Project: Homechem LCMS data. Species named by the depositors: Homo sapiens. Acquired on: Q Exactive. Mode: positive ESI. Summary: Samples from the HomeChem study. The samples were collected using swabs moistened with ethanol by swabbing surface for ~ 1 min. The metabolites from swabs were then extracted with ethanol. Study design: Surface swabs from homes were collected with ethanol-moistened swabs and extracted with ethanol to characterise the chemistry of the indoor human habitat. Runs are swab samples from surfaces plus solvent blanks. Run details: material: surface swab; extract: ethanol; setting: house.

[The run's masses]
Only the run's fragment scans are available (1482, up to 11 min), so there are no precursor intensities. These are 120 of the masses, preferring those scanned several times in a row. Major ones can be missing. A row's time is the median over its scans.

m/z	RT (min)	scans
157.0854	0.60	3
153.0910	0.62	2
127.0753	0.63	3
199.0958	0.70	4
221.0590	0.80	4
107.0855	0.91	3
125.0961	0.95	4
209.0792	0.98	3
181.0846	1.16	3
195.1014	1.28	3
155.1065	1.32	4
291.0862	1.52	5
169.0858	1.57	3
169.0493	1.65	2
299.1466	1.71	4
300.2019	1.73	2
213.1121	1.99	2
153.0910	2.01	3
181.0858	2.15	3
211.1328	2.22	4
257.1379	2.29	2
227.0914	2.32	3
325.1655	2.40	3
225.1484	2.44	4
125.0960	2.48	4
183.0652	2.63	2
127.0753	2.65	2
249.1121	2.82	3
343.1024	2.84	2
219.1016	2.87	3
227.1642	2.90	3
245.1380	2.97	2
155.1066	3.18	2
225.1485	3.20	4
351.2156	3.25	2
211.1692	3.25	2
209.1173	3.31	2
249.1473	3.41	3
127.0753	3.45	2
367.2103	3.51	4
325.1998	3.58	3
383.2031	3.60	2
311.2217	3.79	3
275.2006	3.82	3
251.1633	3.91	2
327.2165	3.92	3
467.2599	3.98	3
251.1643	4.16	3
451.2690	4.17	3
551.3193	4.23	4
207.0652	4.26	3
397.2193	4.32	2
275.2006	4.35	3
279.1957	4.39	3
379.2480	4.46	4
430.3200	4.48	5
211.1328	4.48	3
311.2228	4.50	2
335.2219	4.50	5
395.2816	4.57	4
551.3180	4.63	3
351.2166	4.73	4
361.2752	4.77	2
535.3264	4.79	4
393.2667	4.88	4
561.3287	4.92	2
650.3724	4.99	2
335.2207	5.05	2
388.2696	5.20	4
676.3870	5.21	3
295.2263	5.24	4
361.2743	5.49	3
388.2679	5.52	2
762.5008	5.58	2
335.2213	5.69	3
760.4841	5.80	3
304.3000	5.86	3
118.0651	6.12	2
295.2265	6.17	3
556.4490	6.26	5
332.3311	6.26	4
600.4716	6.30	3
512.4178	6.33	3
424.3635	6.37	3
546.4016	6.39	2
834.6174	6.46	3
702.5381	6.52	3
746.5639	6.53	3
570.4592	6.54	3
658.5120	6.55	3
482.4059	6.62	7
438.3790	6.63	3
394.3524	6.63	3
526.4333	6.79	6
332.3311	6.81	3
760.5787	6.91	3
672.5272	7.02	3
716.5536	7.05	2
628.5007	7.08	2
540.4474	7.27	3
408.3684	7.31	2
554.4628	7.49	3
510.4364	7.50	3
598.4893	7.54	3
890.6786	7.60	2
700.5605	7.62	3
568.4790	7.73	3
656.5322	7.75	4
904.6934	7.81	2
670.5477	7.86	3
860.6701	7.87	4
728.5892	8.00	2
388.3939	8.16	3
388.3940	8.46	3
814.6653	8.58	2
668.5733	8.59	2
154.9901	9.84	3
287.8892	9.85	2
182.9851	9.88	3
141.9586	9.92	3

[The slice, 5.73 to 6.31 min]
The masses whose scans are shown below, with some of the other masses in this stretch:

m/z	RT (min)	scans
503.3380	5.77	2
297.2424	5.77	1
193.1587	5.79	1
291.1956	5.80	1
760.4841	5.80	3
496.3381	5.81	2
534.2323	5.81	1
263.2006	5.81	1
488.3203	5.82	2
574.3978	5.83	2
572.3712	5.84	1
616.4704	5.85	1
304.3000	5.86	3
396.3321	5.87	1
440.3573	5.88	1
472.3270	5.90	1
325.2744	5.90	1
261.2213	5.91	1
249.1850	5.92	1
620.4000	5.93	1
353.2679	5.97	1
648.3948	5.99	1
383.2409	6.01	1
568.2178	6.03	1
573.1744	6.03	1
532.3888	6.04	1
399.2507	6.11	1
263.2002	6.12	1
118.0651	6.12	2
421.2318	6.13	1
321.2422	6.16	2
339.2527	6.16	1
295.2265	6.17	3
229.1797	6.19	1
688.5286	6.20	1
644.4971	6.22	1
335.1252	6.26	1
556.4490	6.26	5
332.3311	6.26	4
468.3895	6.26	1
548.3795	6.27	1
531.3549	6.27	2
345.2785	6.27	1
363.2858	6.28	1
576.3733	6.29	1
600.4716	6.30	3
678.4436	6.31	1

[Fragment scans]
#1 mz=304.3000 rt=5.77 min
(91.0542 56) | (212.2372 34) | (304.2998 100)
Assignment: [M]+ of C21H38N: Benzododecinium, CCCCCCCCCCCC[N+](C)(C)Cc1ccccc1, or an isomer much like it. (p = 0.97). Likely class: Benzene and substituted derivatives.
Annotated peaks:
  91.0542 C7H7+
  212.2372 C14H30N+ (loss of C7H8)
  304.2998 C21H38N+ (precursor)

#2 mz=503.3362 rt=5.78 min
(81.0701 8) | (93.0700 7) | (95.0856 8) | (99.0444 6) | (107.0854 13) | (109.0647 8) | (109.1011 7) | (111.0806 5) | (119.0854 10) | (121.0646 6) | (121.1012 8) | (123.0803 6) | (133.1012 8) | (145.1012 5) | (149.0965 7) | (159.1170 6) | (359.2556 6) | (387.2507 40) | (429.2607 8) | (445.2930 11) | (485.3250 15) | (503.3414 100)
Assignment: Losses from the precursor: H2O to 485.3250. Low-mass fragments fit 159.1170 C12H15+, 149.0965 C10H13O+, 145.1012 C11H13+, 133.1012 C10H13+, 123.0803 C8H11O+, 121.1012 C9H13+, 121.0646 C8H9O+, 119.0854 C9H11+, 111.0806 C7H11O+, 109.1011 C8H13+, 109.0647 C7H9O+, 107.0854 C8H11+, 99.0444 C5H7O2+, 95.0856 C7H11+, 93.0700 C7H9+, 81.0701 C6H9+. Candidate ion formulas, none certain: C28H48NaO6+, score 0.25.

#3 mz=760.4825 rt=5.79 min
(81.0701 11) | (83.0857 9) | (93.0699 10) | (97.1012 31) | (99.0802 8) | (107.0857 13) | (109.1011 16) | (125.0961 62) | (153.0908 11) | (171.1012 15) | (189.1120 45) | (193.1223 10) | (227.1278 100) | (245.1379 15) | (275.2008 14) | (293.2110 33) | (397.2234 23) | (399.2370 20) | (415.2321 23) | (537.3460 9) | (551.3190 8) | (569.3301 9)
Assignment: Likely formula C39H66O13 ([M+NH4]+, ion C39H70NO13+). (p = 0.87).
Annotated peaks:
  81.0701 C6H9+
  83.0857 C6H11+
  93.0699 C7H9+
  97.1012 C7H13+
  99.0802 C6H11O+
  107.0857 C8H11+
  109.1011 C8H13+
  125.0961 C8H13O+
  153.0908 C9H13O2+
  171.1012 C9H15O3+
  189.1120 C9H17O4+
  193.1223 C12H17O2+
  227.1278 C12H19O4+
  245.1379 C12H21O5+
  275.2008 C18H27O2+
  293.2110 C18H29O3+
  397.2234 C21H33O7+
  399.2370 C21H35O7+
  415.2321 C21H35O8+
  569.3301 C30H49O10+

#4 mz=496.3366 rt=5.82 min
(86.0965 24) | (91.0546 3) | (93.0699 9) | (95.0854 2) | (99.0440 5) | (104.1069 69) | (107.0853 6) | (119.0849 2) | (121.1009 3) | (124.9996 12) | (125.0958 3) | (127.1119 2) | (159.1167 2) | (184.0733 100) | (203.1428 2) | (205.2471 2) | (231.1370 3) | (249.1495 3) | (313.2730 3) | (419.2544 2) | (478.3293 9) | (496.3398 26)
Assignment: Low-mass fragments fit 107.0853 C8H11+, 104.1069 C5H14NO+, 93.0699 C7H9+, 86.0965 C5H12N+.

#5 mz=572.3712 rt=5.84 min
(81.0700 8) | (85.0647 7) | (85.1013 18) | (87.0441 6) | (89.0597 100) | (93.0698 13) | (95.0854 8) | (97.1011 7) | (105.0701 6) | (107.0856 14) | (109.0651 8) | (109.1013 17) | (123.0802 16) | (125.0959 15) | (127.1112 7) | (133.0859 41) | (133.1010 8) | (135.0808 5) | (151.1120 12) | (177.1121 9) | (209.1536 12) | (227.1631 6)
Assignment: Candidate ion formulas, none certain: C30H55NO7P+, score 0.67. The first would be C30H54NO7P as [M+H]+. If C30H55NO7P+: fragment formulas: 227.1631 C13H23O3+, 209.1536 C13H21O2+, 151.1120 C10H15O+, 135.0808 C9H11O+, 133.1010 C10H13+, 127.1112 C8H15O+, 125.0959 C8H13O+, 123.0802 C8H11O+, 109.1013 C8H13+, 109.0651 C7H9O+, 107.0856 C8H11+, 105.0701 C8H9+, 97.1011 C7H13+, 95.0854 C7H11+, 93.0698 C7H9+, 87.0441 C4H7O2+, 85.1013 C6H13+, 85.0647 C5H9O+, 81.0700 C6H9+.

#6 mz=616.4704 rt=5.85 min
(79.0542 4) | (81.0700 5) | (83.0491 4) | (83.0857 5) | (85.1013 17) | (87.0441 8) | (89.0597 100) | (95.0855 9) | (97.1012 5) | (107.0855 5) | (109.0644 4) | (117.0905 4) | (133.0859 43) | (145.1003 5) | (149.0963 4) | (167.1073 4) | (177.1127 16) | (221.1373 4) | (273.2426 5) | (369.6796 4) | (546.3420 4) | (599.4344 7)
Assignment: Low-mass fragments fit 133.0859 C6H13O3+, 107.0855 C8H11+, 95.0855 C7H11+, 89.0597 C4H9O2+, 87.0441 C4H7O2+, 85.1013 C6H13+, 83.0857 C6H11+.

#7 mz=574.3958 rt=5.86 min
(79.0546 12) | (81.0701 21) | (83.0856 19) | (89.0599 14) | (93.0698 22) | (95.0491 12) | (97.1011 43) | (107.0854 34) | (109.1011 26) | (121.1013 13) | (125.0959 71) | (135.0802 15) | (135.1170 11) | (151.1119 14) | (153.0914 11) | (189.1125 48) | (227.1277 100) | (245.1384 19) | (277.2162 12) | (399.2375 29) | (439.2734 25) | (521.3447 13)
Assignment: Candidate ion formulas, none certain: C30H56NO9+, score 0.65. If C30H56NO9+: fragment formulas: 399.2375 C21H35O7+, 277.2162 C18H29O2+, 245.1384 C12H21O5+, 227.1277 C12H19O4+, 189.1125 C9H17O4+, 153.0914 C9H13O2+, 151.1119 C10H15O+, 135.1170 C10H15+, 135.0802 C9H11O+, 125.0959 C8H13O+, 121.1013 C9H13+, 109.1011 C8H13+, 107.0854 C8H11+, 97.1011 C7H13+, 95.0491 C6H7O+, 93.0698 C7H9+, 89.0599 C4H9O2+, 83.0856 C6H11+, 81.0701 C6H9+, 79.0546 C6H7+.

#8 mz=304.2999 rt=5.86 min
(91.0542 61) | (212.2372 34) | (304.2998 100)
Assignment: [M]+ of C21H38N: Benzododecinium, CCCCCCCCCCCC[N+](C)(C)Cc1ccccc1, or an isomer much like it. (p = 0.97). Likely class: Benzene and substituted derivatives.
Annotated peaks:
  91.0542 C7H7+
  212.2372 C14H30N+ (loss of C7H8)
  304.2998 C21H38N+ (precursor)

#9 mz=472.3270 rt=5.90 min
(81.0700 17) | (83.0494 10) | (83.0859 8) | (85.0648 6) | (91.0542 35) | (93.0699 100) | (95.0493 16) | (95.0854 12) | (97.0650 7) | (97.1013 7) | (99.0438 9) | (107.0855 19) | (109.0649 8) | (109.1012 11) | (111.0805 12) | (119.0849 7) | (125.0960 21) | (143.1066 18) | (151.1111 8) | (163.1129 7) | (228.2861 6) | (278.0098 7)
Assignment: Best ion formula, uncertain: C25H46NO7+. (p = 0.62).
Annotated peaks:
  81.0700 C6H9+
  83.0494 C5H7O+
  83.0859 C6H11+
  85.0648 C5H9O+
  91.0542 C7H7+
  93.0699 C7H9+
  95.0493 C6H7O+
  95.0854 C7H11+
  97.0650 C6H9O+
  97.1013 C7H13+
  99.0438 C5H7O2+
  107.0855 C8H11+
  109.0649 C7H9O+
  109.1012 C8H13+
  111.0805 C7H11O+
  119.0849 C9H11+
  125.0960 C8H13O+
  143.1066 C8H15O2+
  151.1111 C10H15O+

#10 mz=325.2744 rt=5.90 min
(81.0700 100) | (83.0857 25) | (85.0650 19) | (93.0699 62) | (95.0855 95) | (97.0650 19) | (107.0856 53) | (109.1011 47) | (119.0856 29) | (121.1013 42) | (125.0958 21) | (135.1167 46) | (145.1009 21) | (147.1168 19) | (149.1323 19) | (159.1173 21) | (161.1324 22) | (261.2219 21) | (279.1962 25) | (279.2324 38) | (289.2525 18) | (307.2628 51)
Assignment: Likely formula C20H36O3 ([M+H]+, ion C20H37O3+). (p = 0.94). Likely class: Fatty Acyls.
Annotated peaks:
  81.0700 C6H9+
  83.0857 C6H11+
  85.0650 C5H9O+
  93.0699 C7H9+
  95.0855 C7H11+
  97.0650 C6H9O+
  107.0856 C8H11+
  109.1011 C8H13+
  119.0856 C9H11+
  121.1013 C9H13+
  125.0958 C8H13O+
  135.1167 C10H15+
  145.1009 C11H13+
  147.1168 C11H15+
  149.1323 C11H17+
  159.1173 C12H15+
  161.1324 C12H17+
  261.2219 C18H29O+
  279.2324 C18H31O2+ (loss of C2H6O)
  289.2525 C20H33O+ (loss of 2 H2O)
  307.2628 C20H35O2+ (loss of H2O)

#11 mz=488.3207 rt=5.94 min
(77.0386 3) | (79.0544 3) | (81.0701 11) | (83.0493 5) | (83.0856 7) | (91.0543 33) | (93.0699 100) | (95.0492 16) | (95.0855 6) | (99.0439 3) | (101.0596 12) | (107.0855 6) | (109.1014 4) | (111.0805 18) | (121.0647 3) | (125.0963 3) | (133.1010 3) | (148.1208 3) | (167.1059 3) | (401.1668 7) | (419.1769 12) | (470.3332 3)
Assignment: Low-mass fragments fit 111.0805 C7H11O+, 107.0855 C8H11+, 101.0596 C5H9O2+, 95.0855 C7H11+, 95.0492 C6H7O+, 93.0699 C7H9+, 91.0543 C7H7+, 83.0856 C6H11+, 81.0701 C6H9+. Candidate ion formulas, none certain: C25H46NO8+, score 0.31.

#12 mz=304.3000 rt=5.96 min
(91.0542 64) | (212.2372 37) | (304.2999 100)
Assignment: [M]+ of C21H38N: Benzododecinium, CCCCCCCCCCCC[N+](C)(C)Cc1ccccc1, or an isomer much like it. (p = 0.97). Likely class: Benzene and substituted derivatives.
Annotated peaks:
  91.0542 C7H7+
  212.2372 C14H30N+ (loss of C7H8)
  304.2999 C21H38N+ (precursor)

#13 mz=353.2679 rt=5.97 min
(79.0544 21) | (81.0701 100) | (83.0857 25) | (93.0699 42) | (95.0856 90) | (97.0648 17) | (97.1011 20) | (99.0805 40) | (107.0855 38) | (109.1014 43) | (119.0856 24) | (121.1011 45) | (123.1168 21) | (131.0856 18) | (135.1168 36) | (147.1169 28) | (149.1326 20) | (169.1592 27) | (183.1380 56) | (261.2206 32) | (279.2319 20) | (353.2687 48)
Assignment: A weak lead: MG 18:3, C21H36O4, [M+H]+. (p = 0.54).
Annotated peaks:
  79.0544 C6H7+
  81.0701 C6H9+
  83.0857 C6H11+
  93.0699 C7H9+
  95.0856 C7H11+
  97.0648 C6H9O+
  97.1011 C7H13+
  99.0805 C6H11O+
  107.0855 C8H11+
  109.1014 C8H13+
  119.0856 C9H11+
  121.1011 C9H13+
  123.1168 C9H15+
  131.0856 C10H11+
  135.1168 C10H15+
  147.1169 C11H15+
  149.1326 C11H17+
  169.1592 C11H21O+
  183.1380 C11H19O2+
  261.2206 C18H29O+ (loss of C3H8O3)
  279.2319 C18H31O2+ (loss of C3H6O2)
  353.2687 C21H37O4+ (precursor)

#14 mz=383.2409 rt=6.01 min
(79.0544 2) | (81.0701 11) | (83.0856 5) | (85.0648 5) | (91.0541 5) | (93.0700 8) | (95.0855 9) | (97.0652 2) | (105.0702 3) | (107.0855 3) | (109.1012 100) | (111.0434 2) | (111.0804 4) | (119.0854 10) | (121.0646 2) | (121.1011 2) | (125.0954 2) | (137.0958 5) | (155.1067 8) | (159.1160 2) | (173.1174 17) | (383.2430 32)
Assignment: Best ion formula, uncertain: C21H35O6+. A better scan would help confirm this. (p = 0.68).
Annotated peaks:
  81.0701 C6H9+
  83.0856 C6H11+
  85.0648 C5H9O+
  91.0541 C7H7+
  93.0700 C7H9+
  95.0855 C7H11+
  109.1012 C8H13+
  111.0804 C7H11O+
  119.0854 C9H11+
  137.0958 C9H13O+
  155.1067 C9H15O2+
  173.1174 C9H17O3+
  383.2430 C21H35O6+ (precursor)

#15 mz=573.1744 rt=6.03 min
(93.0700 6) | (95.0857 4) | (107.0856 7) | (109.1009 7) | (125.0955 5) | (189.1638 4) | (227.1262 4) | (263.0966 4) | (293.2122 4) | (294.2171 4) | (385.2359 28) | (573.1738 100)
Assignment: Best ion formula, uncertain: C30H30NaO10+. This ion alone may not settle the call.

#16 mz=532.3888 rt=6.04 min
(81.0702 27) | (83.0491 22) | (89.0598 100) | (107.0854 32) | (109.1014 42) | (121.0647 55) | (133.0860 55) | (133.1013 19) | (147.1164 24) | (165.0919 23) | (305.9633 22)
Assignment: Low-mass fragments fit 147.1164 C11H15+, 133.1013 C10H13+, 133.0860 C6H13O3+, 121.0647 C8H9O+, 109.1014 C8H13+, 107.0854 C8H11+, 89.0598 C4H9O2+, 83.0491 C5H7O+, 81.0702 C6H9+.

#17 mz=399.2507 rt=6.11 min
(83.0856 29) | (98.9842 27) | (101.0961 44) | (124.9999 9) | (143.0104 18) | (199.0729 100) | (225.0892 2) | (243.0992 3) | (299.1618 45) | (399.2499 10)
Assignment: C18H39O7P, seen as [M+H]+. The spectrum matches Tri(butoxyethyl)phosphate, CCCCOCCOP(=O)(OCCOCCCC)OCCOCCCC (MSI level 2). (Organic acids and derivatives / Organic phosphoric acids and derivatives).
Annotated peaks:
  83.0856 C6H11+
  98.9842 H4O4P+
  101.0961 C6H13O+
  124.9999 C2H6O4P+
  143.0104 C2H8O5P+
  199.0729 C6H16O5P+
  225.0892 C8H18O5P+
  243.0992 C8H20O6P+
  299.1618 C12H28O6P+
  399.2499 C18H40O7P+ (precursor)

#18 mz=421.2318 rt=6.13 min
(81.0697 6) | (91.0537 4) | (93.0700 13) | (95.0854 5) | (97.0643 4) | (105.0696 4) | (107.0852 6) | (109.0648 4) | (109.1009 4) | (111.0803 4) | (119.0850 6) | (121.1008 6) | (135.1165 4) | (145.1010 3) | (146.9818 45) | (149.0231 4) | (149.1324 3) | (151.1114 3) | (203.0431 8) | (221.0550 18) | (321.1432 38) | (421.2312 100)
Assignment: Comes out with scan 17, and together they fit one molecule, C18H39O7P, as [M+H]+ there and [M+Na]+ here. Likely Tri(butoxyethyl)phosphate, CCCCOCCOP(=O)(OCCOCCCC)OCCOCCCC (C18H39O7P, [M+Na]+). (p = 0.78). Likely class: Organic phosphoric acids and derivatives.
Structure candidates for C18H39O7P [M+Na]+, most likely first:
  Tri(butoxyethyl)phosphate, CCCCOCCOP(=O)(OCCOCCCC)OCCOCCCC: 0.78
  tris[2-(2-methylpropoxy)ethyl] phosphate, CC(C)COCCOP(=O)(OCCOCC(C)C)OCCOCC(C)C: 0.07
  other: 0.15
Annotated peaks:
  81.0697 C6H9+
  91.0537 C7H7+
  93.0700 C7H9+
  95.0854 C7H11+
  97.0643 C6H9O+
  105.0696 C8H9+
  107.0852 C8H11+
  109.0648 C7H9O+
  109.1009 C8H13+
  111.0803 C7H11O+
  119.0850 C9H11+
  121.1008 C9H13+
  135.1165 C10H15+
  145.1010 C11H13+
  146.9818 C2H5NaO4P+
  149.1324 C11H17+
  151.1114 C10H15O+
  221.0550 C6H15NaO5P+
  321.1432 C12H27NaO6P+
  421.2312 C18H39NaO7P+ (precursor)

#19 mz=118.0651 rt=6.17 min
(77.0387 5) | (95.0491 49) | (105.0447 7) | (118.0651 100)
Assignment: Best ion formula, uncertain: C8H8N+.

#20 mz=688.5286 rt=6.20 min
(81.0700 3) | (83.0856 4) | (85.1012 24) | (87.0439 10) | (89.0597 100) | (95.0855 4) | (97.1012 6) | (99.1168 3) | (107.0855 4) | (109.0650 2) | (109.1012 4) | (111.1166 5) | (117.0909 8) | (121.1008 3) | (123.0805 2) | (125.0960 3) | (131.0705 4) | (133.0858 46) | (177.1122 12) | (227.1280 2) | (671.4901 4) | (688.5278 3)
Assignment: Low-mass fragments fit 133.0858 C6H13O3+, 117.0909 C6H13O2+, 97.1012 C7H13+, 89.0597 C4H9O2+, 87.0439 C4H7O2+, 85.1012 C6H13+.

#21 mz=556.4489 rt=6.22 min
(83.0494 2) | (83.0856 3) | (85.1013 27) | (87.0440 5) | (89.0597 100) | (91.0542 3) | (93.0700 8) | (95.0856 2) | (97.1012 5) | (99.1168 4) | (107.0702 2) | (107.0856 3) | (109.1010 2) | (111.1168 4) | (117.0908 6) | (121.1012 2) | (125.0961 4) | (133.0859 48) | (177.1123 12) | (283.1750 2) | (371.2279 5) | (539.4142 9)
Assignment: Low-mass fragments fit 133.0859 C6H13O3+, 97.1012 C7H13+, 93.0700 C7H9+, 89.0597 C4H9O2+, 87.0440 C4H7O2+, 85.1013 C6H13+.

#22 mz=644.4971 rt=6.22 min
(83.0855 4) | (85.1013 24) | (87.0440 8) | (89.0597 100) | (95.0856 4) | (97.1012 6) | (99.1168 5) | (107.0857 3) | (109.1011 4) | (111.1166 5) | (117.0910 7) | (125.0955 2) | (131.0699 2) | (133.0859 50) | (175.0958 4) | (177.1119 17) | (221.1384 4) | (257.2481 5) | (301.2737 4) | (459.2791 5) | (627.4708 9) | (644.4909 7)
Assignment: Tentatively CCCCCCCCCCCCOCCOCCOCCOCCOCCOCCOCCOCCOCCOCCO or a related isomer (C32H66O11, [M+NH4]+). (p = 0.66). Likely class: Organooxygen compounds.
Annotated peaks:
  83.0855 C6H11+
  85.1013 C6H13+
  87.0440 C4H7O2+
  89.0597 C4H9O2+
  97.1012 C7H13+
  99.1168 C7H15+
  109.1011 C8H13+
  111.1166 C8H15+
  117.0910 C6H13O2+
  133.0859 C6H13O3+
  177.1119 C8H17O4+
  257.2481 C16H33O2+
  459.2791 C20H43O11+
  644.4909 C32H70NO11+ (precursor)

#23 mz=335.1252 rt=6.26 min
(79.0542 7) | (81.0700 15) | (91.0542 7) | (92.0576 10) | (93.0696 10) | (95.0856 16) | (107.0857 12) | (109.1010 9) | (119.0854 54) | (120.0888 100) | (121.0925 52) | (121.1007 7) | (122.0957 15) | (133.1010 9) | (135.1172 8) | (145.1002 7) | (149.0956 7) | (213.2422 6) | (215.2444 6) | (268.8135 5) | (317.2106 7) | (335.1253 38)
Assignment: The ion is C19H20NaO4+. This ion alone may not settle the call.

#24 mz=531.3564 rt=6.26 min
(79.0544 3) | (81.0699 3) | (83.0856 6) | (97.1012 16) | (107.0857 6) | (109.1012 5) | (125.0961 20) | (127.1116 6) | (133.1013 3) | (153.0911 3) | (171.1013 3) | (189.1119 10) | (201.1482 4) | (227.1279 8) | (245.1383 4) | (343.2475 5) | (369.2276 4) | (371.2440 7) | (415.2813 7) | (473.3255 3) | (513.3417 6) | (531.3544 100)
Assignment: Low-mass fragments fit 133.1013 C10H13+, 127.1116 C8H15O+, 125.0961 C8H13O+, 109.1012 C8H13+, 107.0857 C8H11+, 97.1012 C7H13+, 83.0856 C6H11+, 81.0699 C6H9+, 79.0544 C6H7+. Candidate ion formulas, none certain: C27H52N2O6P+, score 0.33.

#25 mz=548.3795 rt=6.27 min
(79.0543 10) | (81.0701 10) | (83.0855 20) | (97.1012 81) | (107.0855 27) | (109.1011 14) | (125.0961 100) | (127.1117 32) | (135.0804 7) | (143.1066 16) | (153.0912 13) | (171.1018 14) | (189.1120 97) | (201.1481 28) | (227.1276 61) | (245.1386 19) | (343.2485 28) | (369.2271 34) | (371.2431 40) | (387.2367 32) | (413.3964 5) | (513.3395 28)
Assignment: Best ion formula, uncertain: C28H54NO9+.
Annotated peaks:
  79.0543 C6H7+
  81.0701 C6H9+
  83.0855 C6H11+
  97.1012 C7H13+
  107.0855 C8H11+
  109.1011 C8H13+
  125.0961 C8H13O+
  127.1117 C8H15O+
  135.0804 C9H11O+
  143.1066 C8H15O2+
  153.0912 C9H13O2+
  171.1018 C9H15O3+
  189.1120 C9H17O4+
  201.1481 C11H21O3+
  227.1276 C12H19O4+
  245.1386 C12H21O5+
  343.2485 C19H35O5+
  371.2431 C20H35O6+
  387.2367 C20H35O7+

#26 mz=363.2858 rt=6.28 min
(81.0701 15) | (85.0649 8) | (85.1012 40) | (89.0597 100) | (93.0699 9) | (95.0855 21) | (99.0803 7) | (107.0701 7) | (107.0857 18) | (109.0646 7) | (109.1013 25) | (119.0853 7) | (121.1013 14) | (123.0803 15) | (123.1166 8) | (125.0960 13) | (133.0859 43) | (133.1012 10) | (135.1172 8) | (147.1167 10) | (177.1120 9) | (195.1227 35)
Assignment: Low-mass fragments fit 147.1167 C11H15+, 135.1172 C10H15+, 133.1012 C10H13+, 133.0859 C6H13O3+, 125.0960 C8H13O+, 123.1166 C9H15+, 123.0803 C8H11O+, 121.1013 C9H13+, 119.0853 C9H11+, 109.1013 C8H13+, 109.0646 C7H9O+, 107.0857 C8H11+, 107.0701 C4H11O3+, 99.0803 C6H11O+, 95.0855 C7H11+, 93.0699 C7H9+, 89.0597 C4H9O2+, 85.1012 C6H13+, 85.0649 C5H9O+, 81.0701 C6H9+. Candidate ion formulas, none certain: C18H39N2O5+, score 0.34.

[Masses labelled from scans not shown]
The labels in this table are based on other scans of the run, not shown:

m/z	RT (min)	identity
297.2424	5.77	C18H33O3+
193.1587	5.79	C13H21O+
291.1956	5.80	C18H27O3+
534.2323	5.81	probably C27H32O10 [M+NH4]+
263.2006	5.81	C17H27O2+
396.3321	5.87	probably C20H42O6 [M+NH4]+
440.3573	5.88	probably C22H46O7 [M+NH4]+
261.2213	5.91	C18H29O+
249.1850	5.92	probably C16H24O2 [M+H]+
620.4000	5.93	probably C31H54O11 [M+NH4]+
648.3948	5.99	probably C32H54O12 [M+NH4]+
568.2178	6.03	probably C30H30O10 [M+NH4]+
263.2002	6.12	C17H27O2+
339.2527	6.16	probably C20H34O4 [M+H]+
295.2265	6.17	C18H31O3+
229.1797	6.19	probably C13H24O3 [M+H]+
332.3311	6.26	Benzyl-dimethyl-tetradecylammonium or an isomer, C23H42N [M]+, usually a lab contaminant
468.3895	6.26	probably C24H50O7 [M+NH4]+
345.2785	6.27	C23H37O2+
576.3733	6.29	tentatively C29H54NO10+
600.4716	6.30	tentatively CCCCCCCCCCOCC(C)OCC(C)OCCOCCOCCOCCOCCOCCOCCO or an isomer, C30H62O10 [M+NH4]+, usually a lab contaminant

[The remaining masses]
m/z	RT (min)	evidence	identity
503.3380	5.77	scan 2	unlabelled
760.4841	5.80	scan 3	probably C39H66O13 [M+NH4]+
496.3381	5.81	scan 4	unlabelled
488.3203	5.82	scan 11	unlabelled
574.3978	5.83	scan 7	unlabelled
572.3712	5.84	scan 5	unlabelled
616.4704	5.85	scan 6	unlabelled
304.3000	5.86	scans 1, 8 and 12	Benzododecinium or an isomer, C21H38N [M]+, usually a lab contaminant
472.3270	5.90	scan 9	tentatively C25H46NO7+
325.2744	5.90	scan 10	probably C20H36O3 [M+H]+
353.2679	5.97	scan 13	tentatively MG 18:3, C21H36O4 [M+H]+
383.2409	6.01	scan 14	tentatively C21H35O6+
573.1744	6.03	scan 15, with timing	probably [M+Na]+ of the molecule that gives 568.2178 (C30H30O10)
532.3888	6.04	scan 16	unlabelled
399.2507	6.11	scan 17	putatively Tri(butoxyethyl)phosphate, C18H39O7P [M+H]+, usually a lab contaminant
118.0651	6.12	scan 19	tentatively C8H8N+
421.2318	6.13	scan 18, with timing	probably [M+Na]+ of the molecule that gives 399.2507 (putatively Tri(butoxyethyl)phosphate), usually a lab contaminant
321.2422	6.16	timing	probably [M+H-H2O]+ of the molecule that gives 339.2527 (C20H34O4)
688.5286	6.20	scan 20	unlabelled
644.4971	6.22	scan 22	tentatively CCCCCCCCCCCCOCCOCCOCCOCCOCCOCCOCCOCCOCCOCCO or an isomer, C32H66O11 [M+NH4]+, usually a lab contaminant
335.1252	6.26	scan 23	probably C19H20NaO4+
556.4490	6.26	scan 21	unlabelled
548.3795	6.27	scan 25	tentatively C28H54NO9+
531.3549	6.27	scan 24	unlabelled
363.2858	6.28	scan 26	unlabelled
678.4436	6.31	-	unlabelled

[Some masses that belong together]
- At 6.03 min, 2 masses probably come from one molecule, C30H30O10: 568.2178 [M+NH4]+ and 573.1744 [M+Na]+.
- At 6.11 min, 2 masses probably come from one molecule, putatively Tri(butoxyethyl)phosphate (C18H39O7P), usually a lab contaminant: 399.2507 [M+H]+ and 421.2318 [M+Na]+.
- At 6.16 min, 2 masses probably come from one molecule, C20H34O4: 339.2527 [M+H]+ and 321.2422 [M+H-H2O]+.